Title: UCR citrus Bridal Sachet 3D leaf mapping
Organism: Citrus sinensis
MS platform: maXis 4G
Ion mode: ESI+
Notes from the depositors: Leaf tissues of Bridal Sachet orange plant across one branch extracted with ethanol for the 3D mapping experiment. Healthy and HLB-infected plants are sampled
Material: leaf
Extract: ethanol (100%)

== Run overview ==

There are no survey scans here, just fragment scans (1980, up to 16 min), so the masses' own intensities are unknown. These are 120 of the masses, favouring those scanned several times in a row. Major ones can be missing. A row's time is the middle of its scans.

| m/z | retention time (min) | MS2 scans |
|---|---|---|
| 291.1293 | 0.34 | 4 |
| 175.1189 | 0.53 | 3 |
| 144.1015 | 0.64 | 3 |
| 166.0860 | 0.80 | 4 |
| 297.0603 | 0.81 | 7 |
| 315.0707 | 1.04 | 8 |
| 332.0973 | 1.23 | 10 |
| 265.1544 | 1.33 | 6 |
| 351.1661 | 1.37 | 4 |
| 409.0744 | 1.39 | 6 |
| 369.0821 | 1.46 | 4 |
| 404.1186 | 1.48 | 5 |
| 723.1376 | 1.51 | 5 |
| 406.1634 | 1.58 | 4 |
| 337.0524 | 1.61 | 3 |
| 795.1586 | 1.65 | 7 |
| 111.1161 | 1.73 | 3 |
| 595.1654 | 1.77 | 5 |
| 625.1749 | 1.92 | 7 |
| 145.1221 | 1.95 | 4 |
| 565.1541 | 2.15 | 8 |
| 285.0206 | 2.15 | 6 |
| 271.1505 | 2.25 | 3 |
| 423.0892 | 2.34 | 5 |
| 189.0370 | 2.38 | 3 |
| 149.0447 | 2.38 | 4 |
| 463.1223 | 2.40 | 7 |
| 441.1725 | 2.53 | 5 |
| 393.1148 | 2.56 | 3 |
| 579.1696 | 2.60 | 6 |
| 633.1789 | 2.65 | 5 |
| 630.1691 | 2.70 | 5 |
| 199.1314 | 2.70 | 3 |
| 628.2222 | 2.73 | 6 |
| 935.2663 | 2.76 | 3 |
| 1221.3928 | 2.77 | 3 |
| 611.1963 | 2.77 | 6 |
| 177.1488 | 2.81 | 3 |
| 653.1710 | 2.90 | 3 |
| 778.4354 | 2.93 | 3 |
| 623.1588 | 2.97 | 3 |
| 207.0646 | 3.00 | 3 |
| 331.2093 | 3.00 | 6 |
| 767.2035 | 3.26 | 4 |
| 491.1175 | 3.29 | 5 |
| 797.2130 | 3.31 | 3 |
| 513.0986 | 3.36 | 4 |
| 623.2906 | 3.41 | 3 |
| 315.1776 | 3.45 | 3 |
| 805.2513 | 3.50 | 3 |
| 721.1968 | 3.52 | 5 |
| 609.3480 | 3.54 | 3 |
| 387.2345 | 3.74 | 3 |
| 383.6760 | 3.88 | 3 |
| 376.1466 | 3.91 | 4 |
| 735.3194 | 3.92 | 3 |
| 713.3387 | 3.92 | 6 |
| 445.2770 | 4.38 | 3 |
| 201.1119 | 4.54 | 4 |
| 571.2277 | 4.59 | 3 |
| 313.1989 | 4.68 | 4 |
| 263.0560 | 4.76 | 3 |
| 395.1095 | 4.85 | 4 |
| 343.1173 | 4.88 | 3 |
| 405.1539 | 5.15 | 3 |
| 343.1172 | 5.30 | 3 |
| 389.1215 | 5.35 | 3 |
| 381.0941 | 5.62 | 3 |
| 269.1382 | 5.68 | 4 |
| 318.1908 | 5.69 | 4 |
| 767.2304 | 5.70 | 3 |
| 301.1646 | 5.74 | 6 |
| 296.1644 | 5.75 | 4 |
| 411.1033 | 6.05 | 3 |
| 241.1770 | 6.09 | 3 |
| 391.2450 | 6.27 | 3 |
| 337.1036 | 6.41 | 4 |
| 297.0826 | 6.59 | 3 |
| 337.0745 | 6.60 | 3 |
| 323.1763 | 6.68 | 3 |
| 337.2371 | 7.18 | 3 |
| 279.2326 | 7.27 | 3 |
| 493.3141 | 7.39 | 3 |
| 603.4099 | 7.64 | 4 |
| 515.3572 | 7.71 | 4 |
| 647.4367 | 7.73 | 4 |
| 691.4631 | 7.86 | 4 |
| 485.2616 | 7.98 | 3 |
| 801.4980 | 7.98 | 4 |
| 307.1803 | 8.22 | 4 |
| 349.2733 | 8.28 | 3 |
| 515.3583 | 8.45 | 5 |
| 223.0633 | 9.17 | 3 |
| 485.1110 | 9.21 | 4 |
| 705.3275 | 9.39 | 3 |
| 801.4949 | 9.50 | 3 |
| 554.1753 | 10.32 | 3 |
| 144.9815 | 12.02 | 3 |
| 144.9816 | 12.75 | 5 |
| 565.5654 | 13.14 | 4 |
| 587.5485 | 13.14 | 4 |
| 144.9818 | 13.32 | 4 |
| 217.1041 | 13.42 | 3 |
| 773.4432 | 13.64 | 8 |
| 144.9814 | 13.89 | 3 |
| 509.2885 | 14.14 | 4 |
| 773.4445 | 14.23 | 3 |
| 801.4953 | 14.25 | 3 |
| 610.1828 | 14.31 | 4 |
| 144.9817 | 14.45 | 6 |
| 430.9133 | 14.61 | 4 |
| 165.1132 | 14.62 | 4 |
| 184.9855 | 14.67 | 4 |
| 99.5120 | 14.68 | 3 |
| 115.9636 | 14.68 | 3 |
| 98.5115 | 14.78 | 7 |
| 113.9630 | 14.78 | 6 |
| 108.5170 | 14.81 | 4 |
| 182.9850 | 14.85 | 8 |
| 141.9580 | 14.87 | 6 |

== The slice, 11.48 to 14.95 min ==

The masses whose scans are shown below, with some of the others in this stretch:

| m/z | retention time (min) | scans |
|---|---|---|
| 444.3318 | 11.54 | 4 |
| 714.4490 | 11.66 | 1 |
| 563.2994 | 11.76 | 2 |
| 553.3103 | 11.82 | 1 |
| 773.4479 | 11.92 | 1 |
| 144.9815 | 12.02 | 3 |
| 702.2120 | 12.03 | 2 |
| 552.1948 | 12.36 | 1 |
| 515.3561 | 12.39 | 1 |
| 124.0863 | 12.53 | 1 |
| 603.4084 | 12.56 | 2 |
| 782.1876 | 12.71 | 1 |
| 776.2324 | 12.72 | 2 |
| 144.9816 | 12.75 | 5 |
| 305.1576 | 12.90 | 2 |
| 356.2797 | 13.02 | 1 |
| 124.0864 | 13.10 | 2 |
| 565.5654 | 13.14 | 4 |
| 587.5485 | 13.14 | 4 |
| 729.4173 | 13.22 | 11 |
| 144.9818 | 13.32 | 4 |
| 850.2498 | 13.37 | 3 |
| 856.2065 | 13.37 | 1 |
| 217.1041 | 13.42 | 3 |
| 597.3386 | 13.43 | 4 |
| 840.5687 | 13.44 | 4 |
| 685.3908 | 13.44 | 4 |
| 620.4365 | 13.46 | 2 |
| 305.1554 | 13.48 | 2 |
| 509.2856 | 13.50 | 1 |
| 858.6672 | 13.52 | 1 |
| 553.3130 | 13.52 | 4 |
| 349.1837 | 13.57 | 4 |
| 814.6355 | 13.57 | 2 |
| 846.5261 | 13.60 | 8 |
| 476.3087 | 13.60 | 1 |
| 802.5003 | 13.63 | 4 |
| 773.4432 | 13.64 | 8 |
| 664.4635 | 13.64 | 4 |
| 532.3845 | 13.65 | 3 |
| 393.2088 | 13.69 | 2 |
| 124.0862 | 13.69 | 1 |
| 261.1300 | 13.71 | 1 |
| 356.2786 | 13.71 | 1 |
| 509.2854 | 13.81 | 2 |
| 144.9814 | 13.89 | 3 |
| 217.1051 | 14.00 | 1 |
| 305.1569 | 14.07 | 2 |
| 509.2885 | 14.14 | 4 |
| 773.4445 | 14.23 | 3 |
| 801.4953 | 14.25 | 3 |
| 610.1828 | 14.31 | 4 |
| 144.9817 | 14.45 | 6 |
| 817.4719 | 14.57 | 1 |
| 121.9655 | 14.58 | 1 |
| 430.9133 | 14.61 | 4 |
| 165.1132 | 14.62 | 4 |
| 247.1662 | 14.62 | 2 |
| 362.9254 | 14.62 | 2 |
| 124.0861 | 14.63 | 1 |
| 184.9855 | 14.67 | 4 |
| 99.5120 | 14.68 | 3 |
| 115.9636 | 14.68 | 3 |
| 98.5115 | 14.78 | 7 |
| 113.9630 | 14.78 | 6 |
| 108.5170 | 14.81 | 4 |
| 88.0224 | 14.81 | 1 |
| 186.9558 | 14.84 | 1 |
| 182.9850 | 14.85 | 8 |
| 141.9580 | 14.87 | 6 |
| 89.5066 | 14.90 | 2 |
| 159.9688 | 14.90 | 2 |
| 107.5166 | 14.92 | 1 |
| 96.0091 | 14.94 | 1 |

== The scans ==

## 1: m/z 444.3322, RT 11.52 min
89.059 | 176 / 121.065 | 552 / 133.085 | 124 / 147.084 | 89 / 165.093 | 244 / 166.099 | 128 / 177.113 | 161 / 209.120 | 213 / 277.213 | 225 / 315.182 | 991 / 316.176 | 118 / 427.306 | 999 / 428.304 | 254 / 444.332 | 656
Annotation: Ion formula C24H46NO6+; adduct and structure open. Confidence 1.00.
Peaks:
121.065 C8H9O+
315.182 C16H27O6+
316.176 C15H26NO6+
427.306 C24H43O6+ loss of NH3
444.332 C24H46NO6+ (precursor)

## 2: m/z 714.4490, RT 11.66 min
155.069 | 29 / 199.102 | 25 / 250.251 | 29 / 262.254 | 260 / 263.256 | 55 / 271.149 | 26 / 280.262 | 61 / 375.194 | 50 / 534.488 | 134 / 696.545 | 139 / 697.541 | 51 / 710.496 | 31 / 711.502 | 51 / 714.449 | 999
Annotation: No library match. Formula: undetermined.

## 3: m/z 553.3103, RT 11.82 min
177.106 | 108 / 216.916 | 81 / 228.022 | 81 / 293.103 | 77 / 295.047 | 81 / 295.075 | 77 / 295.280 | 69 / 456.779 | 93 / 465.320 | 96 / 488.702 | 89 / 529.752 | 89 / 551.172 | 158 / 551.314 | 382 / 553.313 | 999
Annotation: Ion formula probably C28H50KO8+. Another ion of the same compound would help confirm this.

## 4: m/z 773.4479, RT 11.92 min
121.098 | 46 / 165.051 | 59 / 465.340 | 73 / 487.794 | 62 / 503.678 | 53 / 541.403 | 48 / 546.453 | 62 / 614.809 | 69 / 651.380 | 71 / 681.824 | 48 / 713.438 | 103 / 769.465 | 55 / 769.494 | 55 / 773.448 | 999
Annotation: Ion formula probably C38H70KO13+. Another ion of the same compound would help confirm this.

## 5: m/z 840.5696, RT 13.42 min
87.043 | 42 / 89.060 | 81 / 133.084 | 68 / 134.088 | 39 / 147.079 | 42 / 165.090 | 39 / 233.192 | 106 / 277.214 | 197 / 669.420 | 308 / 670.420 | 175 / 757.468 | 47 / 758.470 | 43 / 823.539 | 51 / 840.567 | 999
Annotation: Ion formula C42H82NO15+; adduct and structure open. This scan alone may not settle the call.

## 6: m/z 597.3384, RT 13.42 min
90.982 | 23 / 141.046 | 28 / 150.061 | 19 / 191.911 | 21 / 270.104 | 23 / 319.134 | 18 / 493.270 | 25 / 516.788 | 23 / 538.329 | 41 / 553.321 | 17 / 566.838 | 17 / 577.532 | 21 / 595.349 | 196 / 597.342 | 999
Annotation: Ion formula C30H54KO9+; adduct and structure open. Another ion of the same compound would help confirm this.

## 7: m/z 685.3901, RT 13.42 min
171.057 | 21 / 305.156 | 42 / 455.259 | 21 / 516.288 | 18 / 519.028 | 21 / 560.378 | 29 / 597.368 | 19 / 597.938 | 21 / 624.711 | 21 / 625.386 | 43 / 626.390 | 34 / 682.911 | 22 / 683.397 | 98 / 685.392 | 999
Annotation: Ion formula C34H62KO11+; adduct and structure open. Another ion of the same compound would help confirm this.

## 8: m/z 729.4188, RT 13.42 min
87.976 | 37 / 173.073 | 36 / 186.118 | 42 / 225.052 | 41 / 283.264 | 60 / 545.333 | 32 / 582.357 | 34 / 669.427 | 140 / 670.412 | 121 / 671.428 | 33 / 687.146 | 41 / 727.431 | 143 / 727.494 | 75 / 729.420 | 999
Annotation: Ion formula C36H66KO12+; adduct and structure open. Another ion of the same compound would help confirm this.

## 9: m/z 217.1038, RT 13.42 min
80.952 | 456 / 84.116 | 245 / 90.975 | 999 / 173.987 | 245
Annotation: Reads as inorganic or metal-containing ion. Confidence 0.80.

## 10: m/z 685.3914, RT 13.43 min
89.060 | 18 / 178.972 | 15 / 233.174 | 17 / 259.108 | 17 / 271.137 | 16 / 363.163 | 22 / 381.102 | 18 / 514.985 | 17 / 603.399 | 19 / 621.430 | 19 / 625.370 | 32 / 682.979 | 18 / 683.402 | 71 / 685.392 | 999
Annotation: Ion formula C34H62KO11+; adduct and structure open. Another ion of the same compound would help confirm this.

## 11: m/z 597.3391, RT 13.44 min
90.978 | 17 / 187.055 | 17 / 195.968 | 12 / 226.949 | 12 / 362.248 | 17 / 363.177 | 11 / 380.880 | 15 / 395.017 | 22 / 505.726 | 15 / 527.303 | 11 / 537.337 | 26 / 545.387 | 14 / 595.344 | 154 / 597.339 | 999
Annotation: Ion formula C30H54KO9+; adduct and structure open. Another ion of the same compound would help confirm this.

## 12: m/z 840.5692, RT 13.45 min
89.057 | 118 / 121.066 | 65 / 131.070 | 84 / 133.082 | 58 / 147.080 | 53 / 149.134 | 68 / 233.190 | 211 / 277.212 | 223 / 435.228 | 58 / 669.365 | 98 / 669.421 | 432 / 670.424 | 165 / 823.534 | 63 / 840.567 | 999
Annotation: Ion formula C42H82NO15+; adduct and structure open. This scan alone may not settle the call. Confidence 0.97.
Peaks:
121.066 C8H9O+
131.070 C6H11O3+
147.080 C10H11O+
233.190 C16H25O+
435.228 C31H31O2+
669.365 C31H57O15+
823.534 C42H79O15+ loss of NH3
840.567 C42H82NO15+ (precursor)

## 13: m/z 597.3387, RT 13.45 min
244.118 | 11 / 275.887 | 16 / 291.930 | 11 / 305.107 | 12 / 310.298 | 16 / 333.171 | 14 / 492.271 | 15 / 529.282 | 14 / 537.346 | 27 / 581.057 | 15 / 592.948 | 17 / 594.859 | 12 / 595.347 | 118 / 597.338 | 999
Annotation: Ion formula C30H54KO9+; adduct and structure open. Another ion of the same compound would help confirm this.

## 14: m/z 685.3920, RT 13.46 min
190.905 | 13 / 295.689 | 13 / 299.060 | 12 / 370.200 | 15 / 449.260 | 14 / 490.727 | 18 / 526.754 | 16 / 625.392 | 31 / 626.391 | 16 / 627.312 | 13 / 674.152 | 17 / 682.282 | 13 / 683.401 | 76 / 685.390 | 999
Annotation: Ion formula C34H62KO11+; adduct and structure open. Another ion of the same compound would help confirm this.

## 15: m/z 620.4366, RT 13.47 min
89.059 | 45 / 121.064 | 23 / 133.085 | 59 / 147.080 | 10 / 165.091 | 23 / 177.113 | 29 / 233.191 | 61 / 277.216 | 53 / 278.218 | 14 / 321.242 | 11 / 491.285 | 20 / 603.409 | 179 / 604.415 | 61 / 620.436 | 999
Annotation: [M+NH4]+ of C32H58O10; best candidate, uncertain: Igepal CA, CC(C)(C)CC(C)(C)c1ccc(OCCOCCOCCOCCOCCOCCOCCOCCOCCO)cc1. Confidence 0.60. Class: Benzene and substituted derivatives.
Peaks:
89.059 C4H9O2+
121.064 C8H9O+
133.085 C6H13O3+
147.080 C10H11O+
165.091 C10H13O2+
177.113 C8H17O4+
233.191 C16H25O+
277.216 C18H29O2+
321.242 C20H33O3+
491.285 C24H43O10+
603.409 C32H59O10+ loss of NH3
620.436 C32H62NO10+ (precursor)
Possible structures for C32H58O10 [M+NH4]+ (probability):
Igepal CA, CC(C)(C)CC(C)(C)c1ccc(OCCOCCOCCOCCOCCOCCOCCOCCOCCO)cc1 0.60
CCCCCCCCc1ccc(OCCOCCOCCOCCOCCOCCOCCOCCOCCO)cc1 0.13
none of these 0.27

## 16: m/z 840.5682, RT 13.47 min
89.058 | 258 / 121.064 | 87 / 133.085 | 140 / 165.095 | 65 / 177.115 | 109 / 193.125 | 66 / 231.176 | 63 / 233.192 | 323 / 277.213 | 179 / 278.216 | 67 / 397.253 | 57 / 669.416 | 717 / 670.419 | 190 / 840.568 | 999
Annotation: Ion formula C42H82NO15+; adduct and structure open. This scan alone may not settle the call.

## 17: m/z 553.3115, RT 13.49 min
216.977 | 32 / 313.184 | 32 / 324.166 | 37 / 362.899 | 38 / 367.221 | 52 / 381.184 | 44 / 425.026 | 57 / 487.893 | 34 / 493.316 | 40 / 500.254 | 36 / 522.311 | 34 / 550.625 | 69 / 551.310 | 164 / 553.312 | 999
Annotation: Ion formula probably C28H50KO8+. Another ion of the same compound would help confirm this.

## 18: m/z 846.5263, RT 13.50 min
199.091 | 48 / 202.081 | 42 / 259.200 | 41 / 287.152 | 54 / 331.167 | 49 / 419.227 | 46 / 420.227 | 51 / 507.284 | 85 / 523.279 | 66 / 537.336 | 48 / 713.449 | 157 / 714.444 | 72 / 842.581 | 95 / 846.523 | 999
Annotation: Ion formula C36H80NO20+; adduct and structure open. Another ion of the same compound would help confirm this.

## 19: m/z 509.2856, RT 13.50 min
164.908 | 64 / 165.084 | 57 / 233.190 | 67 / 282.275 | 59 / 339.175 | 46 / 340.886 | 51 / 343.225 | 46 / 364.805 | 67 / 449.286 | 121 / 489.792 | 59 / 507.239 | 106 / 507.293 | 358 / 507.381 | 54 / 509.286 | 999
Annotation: Ion formula C26H46KO7+; adduct and structure open. Another ion of the same compound would help confirm this.

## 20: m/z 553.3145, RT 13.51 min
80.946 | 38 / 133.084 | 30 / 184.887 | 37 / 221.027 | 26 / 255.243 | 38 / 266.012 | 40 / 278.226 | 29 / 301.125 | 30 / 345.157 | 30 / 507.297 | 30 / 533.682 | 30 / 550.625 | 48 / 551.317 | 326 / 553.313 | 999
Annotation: Ion formula probably C28H50KO8+. Another ion of the same compound would help confirm this.

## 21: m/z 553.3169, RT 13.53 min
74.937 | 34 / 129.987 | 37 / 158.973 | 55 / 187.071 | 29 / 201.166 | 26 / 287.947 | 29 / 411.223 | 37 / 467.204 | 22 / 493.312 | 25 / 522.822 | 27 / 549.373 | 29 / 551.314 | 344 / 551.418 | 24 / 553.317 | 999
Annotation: Ion formula probably C28H50KO8+. Another ion of the same compound would help confirm this.

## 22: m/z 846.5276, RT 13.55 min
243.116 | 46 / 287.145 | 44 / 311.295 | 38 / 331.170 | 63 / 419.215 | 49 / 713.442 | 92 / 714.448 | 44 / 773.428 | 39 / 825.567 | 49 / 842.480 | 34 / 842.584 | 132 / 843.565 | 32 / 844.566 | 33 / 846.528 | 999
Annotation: Ion formula C36H80NO20+; adduct and structure open. Another ion of the same compound would help confirm this.

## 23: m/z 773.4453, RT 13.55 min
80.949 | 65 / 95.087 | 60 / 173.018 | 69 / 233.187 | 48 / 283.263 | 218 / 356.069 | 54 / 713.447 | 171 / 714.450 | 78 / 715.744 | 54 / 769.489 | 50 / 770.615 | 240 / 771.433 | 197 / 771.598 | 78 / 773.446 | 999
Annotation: Ion formula probably C38H70KO13+. Another ion of the same compound would help confirm this.

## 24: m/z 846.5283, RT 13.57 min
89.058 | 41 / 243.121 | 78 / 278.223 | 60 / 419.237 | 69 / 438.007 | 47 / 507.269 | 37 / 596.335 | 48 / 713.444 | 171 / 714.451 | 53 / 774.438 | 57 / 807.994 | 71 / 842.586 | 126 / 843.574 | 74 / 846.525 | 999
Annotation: Ion formula C36H80NO20+; adduct and structure open. Another ion of the same compound would help confirm this.

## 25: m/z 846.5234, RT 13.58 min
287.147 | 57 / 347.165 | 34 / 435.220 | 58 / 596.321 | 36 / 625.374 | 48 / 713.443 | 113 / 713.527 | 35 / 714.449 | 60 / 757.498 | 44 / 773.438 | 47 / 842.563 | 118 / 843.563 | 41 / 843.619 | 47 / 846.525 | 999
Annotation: Ion formula C36H80NO20+; adduct and structure open. Another ion of the same compound would help confirm this.

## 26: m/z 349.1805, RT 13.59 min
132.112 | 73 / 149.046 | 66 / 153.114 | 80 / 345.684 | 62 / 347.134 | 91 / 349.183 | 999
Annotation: Ion formula C14H30NaO8+; adduct and structure open. Another ion of the same compound would help confirm this.

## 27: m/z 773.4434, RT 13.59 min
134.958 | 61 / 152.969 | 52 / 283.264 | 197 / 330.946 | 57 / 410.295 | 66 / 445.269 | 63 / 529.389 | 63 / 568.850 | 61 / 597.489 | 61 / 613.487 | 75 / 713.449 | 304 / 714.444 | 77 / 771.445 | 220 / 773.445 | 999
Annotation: Ion formula probably C41H66NaO12+. This scan alone may not settle the call.

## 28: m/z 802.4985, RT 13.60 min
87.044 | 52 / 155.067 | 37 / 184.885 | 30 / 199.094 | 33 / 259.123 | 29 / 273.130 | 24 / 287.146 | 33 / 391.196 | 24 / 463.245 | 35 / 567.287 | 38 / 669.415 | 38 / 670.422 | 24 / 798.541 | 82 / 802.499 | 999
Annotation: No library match. Formula: undetermined. Low-mass fragments fit 87.044 C4H7O2+.

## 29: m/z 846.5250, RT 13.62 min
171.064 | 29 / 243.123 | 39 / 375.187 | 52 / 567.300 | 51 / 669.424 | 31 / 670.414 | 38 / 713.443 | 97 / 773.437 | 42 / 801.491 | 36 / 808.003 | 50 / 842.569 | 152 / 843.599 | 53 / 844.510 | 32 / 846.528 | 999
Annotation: Ion formula C36H80NO20+; adduct and structure open. Another ion of the same compound would help confirm this.

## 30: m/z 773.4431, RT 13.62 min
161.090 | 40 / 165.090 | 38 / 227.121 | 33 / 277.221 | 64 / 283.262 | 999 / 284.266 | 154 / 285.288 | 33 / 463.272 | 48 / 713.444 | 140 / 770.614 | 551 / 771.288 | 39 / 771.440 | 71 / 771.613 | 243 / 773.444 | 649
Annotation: Ion formula probably C41H66NaO12+. This scan alone may not settle the call. Confidence 0.72.
Peaks:
283.262 C18H35O2+
773.444 C41H66NaO12+ (precursor)
Possible structures for C41H66O12 [M+Na]+ (probability):
alpha-Hederin, CC1OC(OC2C(OC3CCC4(C)C(CCC5(C)C4CC=C4C6CC(C)(C)CCC6(C(=O)O)CCC45C)C3(C)CO)OCC(O)C2O)C(O)C(O)C1O 0.14
none of these 0.86

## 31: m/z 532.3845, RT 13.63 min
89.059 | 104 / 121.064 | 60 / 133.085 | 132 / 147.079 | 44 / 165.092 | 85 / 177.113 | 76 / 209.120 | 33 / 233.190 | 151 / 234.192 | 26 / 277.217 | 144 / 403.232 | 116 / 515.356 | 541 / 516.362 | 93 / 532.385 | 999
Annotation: [M+NH4]+ of C28H50O8, probably CC(C)(C)CC(C)(C)c1ccc(OCCOCCOCCOCCOCCOCCOCCO)cc1. Confidence 0.75.
Peaks:
121.064 C8H9O+
147.079 C10H11O+
165.092 C10H13O2+
233.190 C16H25O+
277.217 C18H29O2+
403.232 C20H35O8+
515.356 C28H51O8+ loss of NH3
532.385 C28H54NO8+ (precursor)
Possible structures for C28H50O8 [M+NH4]+ (probability):
CC(C)(C)CC(C)(C)c1ccc(OCCOCCOCCOCCOCCOCCOCCO)cc1 0.75
CCCCCC(C)(C)c1ccc(OCCOCCOCCOCCOCCOCCOCCO)cc1 0.04
none of these 0.21

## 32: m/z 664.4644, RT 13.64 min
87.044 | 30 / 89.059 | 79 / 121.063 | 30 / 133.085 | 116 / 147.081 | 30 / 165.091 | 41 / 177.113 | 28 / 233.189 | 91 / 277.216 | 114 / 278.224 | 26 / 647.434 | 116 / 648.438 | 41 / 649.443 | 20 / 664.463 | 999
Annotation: [M+NH4]+ of C34H62O11; best candidate, uncertain: Oxtoxynol-10, CC(C)(C)CC(C)(C)c1ccc(OCCOCCOCCOCCOCCOCCOCCOCCOCCOCCO)cc1. Confidence 0.59.
Peaks:
87.044 C4H7O2+
89.059 C4H9O2+
121.063 C8H9O+
133.085 C6H13O3+
147.081 C10H11O+
165.091 C10H13O2+
177.113 C8H17O4+
233.189 C16H25O+
277.216 C18H29O2+
647.434 C34H63O11+ loss of NH3
664.463 C34H66NO11+ (precursor)
Possible structures for C34H62O11 [M+NH4]+ (probability):
Oxtoxynol-10, CC(C)(C)CC(C)(C)c1ccc(OCCOCCOCCOCCOCCOCCOCCOCCOCCOCCO)cc1 0.59
CCCCCCCCc1ccc(OCCOCCOCCOCCOCCOCCOCCOCCOCCOCCO)cc1 0.10
CCCCCC(C)(C)c1ccc(OCCOCCOCCOCCOCCOCCOCCOCCOCCOCCO)cc1 0.04
none of these 0.27

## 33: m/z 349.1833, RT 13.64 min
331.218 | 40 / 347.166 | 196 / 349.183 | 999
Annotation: Ion formula C14H30NaO8+; adduct and structure open. Another ion of the same compound would help confirm this.

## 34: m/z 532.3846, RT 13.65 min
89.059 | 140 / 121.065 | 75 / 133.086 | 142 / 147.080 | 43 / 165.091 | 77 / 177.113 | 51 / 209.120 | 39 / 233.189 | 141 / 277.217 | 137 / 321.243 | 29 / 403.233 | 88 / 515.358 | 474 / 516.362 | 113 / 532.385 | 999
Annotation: [M+NH4]+ of C28H50O8, probably CC(C)(C)CC(C)(C)c1ccc(OCCOCCOCCOCCOCCOCCOCCO)cc1. Confidence 0.76. Class: Benzene and substituted derivatives.
Peaks:
121.065 C8H9O+
147.080 C10H11O+
165.091 C10H13O2+
233.189 C16H25O+
277.217 C18H29O2+
403.233 C20H35O8+
515.358 C28H51O8+ loss of NH3
532.385 C28H54NO8+ (precursor)
Possible structures for C28H50O8 [M+NH4]+ (probability):
CC(C)(C)CC(C)(C)c1ccc(OCCOCCOCCOCCOCCOCCOCCO)cc1 0.76
CCCCCC(C)(C)c1ccc(OCCOCCOCCOCCOCCOCCOCCO)cc1 0.04
none of these 0.20

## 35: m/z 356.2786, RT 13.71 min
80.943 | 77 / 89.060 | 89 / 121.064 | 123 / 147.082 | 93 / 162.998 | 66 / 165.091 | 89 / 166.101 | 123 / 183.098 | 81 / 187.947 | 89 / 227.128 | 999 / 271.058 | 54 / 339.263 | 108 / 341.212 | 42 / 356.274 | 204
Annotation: Ion formula C20H38NO4+; adduct and structure open. Confidence 0.91.
Peaks:
121.064 C8H9O+
165.091 C10H13O2+
227.128 C12H19O4+
356.274 C20H38NO4+ (precursor)

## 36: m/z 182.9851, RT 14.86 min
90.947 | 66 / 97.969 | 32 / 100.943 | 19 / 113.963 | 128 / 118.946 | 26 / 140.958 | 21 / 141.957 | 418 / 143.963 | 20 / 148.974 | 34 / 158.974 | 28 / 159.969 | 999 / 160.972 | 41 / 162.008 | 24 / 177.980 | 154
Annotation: Reads as inorganic or metal-containing ion. Confidence 0.80.

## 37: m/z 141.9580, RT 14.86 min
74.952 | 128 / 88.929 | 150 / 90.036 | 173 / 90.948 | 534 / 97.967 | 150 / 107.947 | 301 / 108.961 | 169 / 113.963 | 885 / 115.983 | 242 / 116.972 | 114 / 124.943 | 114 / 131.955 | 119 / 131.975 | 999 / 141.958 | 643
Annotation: Reads as inorganic or metal-containing ion. Confidence 0.80.

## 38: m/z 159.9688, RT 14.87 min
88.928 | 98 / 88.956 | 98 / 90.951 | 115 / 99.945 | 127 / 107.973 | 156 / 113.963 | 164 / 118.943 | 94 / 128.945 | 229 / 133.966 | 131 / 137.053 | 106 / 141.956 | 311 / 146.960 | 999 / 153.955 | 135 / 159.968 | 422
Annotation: Reads as inorganic or metal-containing ion. This scan alone may not settle the call. Confidence 0.78.

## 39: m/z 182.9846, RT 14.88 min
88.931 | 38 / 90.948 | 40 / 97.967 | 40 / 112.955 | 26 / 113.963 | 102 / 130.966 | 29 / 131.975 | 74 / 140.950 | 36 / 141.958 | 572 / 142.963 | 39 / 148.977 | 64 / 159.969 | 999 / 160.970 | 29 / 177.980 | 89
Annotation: Reads as inorganic or metal-containing ion. Confidence 0.80.

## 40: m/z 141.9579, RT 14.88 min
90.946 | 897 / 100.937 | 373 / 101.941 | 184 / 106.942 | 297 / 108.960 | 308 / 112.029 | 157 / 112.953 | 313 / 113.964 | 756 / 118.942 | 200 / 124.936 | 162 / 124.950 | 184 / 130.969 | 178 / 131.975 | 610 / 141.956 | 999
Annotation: Reads as inorganic or metal-containing ion. Confidence 0.80.

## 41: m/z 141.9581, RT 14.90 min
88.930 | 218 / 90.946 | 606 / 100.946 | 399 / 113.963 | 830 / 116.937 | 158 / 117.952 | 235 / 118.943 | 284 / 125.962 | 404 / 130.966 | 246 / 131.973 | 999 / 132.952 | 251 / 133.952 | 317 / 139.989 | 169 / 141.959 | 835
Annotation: Reads as inorganic or metal-containing ion. Confidence 0.80.

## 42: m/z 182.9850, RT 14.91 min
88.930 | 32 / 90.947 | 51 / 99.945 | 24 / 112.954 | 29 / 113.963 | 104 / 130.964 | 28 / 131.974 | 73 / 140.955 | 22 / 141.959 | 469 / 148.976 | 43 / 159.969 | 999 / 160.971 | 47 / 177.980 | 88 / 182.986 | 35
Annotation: Reads as inorganic or metal-containing ion. Confidence 0.80.

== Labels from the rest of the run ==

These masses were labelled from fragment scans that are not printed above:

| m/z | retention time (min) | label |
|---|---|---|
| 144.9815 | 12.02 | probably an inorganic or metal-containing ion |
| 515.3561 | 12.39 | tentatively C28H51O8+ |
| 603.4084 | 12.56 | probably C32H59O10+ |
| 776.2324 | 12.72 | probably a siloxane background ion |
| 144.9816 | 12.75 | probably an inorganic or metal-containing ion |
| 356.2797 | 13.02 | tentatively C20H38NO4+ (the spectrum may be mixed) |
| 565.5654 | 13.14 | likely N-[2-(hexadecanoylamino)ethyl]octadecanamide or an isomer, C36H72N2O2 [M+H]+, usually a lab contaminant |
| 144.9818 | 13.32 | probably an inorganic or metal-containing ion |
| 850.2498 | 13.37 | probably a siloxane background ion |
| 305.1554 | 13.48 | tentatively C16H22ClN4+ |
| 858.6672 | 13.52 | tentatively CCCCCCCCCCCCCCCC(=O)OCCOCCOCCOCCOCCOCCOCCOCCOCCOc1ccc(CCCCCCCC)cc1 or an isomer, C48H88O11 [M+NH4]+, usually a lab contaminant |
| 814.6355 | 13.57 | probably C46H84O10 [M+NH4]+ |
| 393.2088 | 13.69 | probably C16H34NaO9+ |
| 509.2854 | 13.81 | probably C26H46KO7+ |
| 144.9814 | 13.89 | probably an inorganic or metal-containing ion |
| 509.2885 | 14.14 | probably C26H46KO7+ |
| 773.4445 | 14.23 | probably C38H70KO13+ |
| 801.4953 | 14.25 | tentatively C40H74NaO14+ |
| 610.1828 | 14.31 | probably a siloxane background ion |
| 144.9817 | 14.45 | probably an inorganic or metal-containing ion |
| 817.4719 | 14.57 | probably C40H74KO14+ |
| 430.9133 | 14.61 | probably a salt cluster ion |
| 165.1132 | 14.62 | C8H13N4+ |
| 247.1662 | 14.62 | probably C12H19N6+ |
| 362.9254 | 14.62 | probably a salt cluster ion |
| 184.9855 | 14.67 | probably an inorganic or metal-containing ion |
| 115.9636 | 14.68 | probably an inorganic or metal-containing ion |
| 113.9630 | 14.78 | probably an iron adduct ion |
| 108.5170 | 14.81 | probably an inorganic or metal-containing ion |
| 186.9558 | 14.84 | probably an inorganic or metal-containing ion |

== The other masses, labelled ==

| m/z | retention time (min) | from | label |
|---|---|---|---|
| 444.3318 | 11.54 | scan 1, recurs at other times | C24H46NO6+ (perhaps background, or a peak's tail) |
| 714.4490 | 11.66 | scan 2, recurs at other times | no label (perhaps background, or a peak's tail) |
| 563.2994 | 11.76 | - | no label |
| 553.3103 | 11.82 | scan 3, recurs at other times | tentatively C28H50KO8+ (perhaps background, or a peak's tail) |
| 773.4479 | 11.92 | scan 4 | tentatively C38H70KO13+ |
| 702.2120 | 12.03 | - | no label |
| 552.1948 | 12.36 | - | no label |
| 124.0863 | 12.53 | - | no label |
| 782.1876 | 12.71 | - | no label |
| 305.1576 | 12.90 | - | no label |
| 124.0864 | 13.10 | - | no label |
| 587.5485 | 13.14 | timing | probably [M+Na]+ of the molecule that gives 565.5654 (likely N-[2-(hexadecanoylamino)ethyl]octadecanamide or an isomer), usually a lab contaminant |
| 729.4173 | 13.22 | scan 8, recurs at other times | probably C36H66KO12+ (perhaps background, or a peak's tail) |
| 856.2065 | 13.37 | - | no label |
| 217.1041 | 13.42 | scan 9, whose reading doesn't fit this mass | no label |
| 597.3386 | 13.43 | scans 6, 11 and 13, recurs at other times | probably C30H54KO9+ (perhaps background, or a peak's tail) |
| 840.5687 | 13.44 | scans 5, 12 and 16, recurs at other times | probably C42H82NO15+ (perhaps background, or a peak's tail) |
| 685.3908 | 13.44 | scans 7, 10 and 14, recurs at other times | probably C34H62KO11+ (perhaps background, or a peak's tail) |
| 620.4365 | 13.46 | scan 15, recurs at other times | tentatively Igepal CA, C32H58O10 [M+NH4]+, usually a lab contaminant (perhaps background, or a peak's tail) |
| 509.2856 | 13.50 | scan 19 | probably C26H46KO7+ |
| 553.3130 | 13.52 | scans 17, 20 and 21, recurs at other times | tentatively C28H50KO8+ (perhaps background, or a peak's tail) |
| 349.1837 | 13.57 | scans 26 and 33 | probably C14H30NaO8+ |
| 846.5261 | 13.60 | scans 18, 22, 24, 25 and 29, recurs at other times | probably C36H80NO20+ (perhaps background, or a peak's tail) |
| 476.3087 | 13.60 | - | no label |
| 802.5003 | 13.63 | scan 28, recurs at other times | no label (perhaps background, or a peak's tail) |
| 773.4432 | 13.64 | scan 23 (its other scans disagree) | tentatively C38H70KO13+ |
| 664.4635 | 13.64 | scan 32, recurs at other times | tentatively Oxtoxynol-10, C34H62O11 [M+NH4]+, usually a lab contaminant (perhaps background, or a peak's tail) |
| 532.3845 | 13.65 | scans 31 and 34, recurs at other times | likely CC(C)(C)CC(C)(C)c1ccc(OCCOCCOCCOCCOCCOCCOCCO)cc1, C28H50O8 [M+NH4]+, usually a lab contaminant (perhaps background, or a peak's tail) |
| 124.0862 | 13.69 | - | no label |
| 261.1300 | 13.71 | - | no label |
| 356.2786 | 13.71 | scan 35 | C20H38NO4+ |
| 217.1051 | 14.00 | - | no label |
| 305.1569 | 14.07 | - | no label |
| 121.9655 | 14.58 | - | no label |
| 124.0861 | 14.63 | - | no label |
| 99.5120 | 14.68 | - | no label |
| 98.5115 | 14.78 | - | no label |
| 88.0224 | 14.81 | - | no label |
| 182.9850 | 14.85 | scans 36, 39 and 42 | probably an inorganic or metal-containing ion |
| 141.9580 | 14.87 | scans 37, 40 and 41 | probably an inorganic or metal-containing ion |
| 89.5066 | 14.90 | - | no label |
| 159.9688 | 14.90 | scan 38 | probably an inorganic or metal-containing ion |
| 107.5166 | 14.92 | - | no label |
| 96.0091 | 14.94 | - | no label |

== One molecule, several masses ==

- At 13.14 min, 2 masses probably come from one molecule, likely N-[2-(hexadecanoylamino)ethyl]octadecanamide or an isomer (C36H72N2O2), usually a lab contaminant: 565.5654 [M+H]+ and 587.5485 [M+Na]+.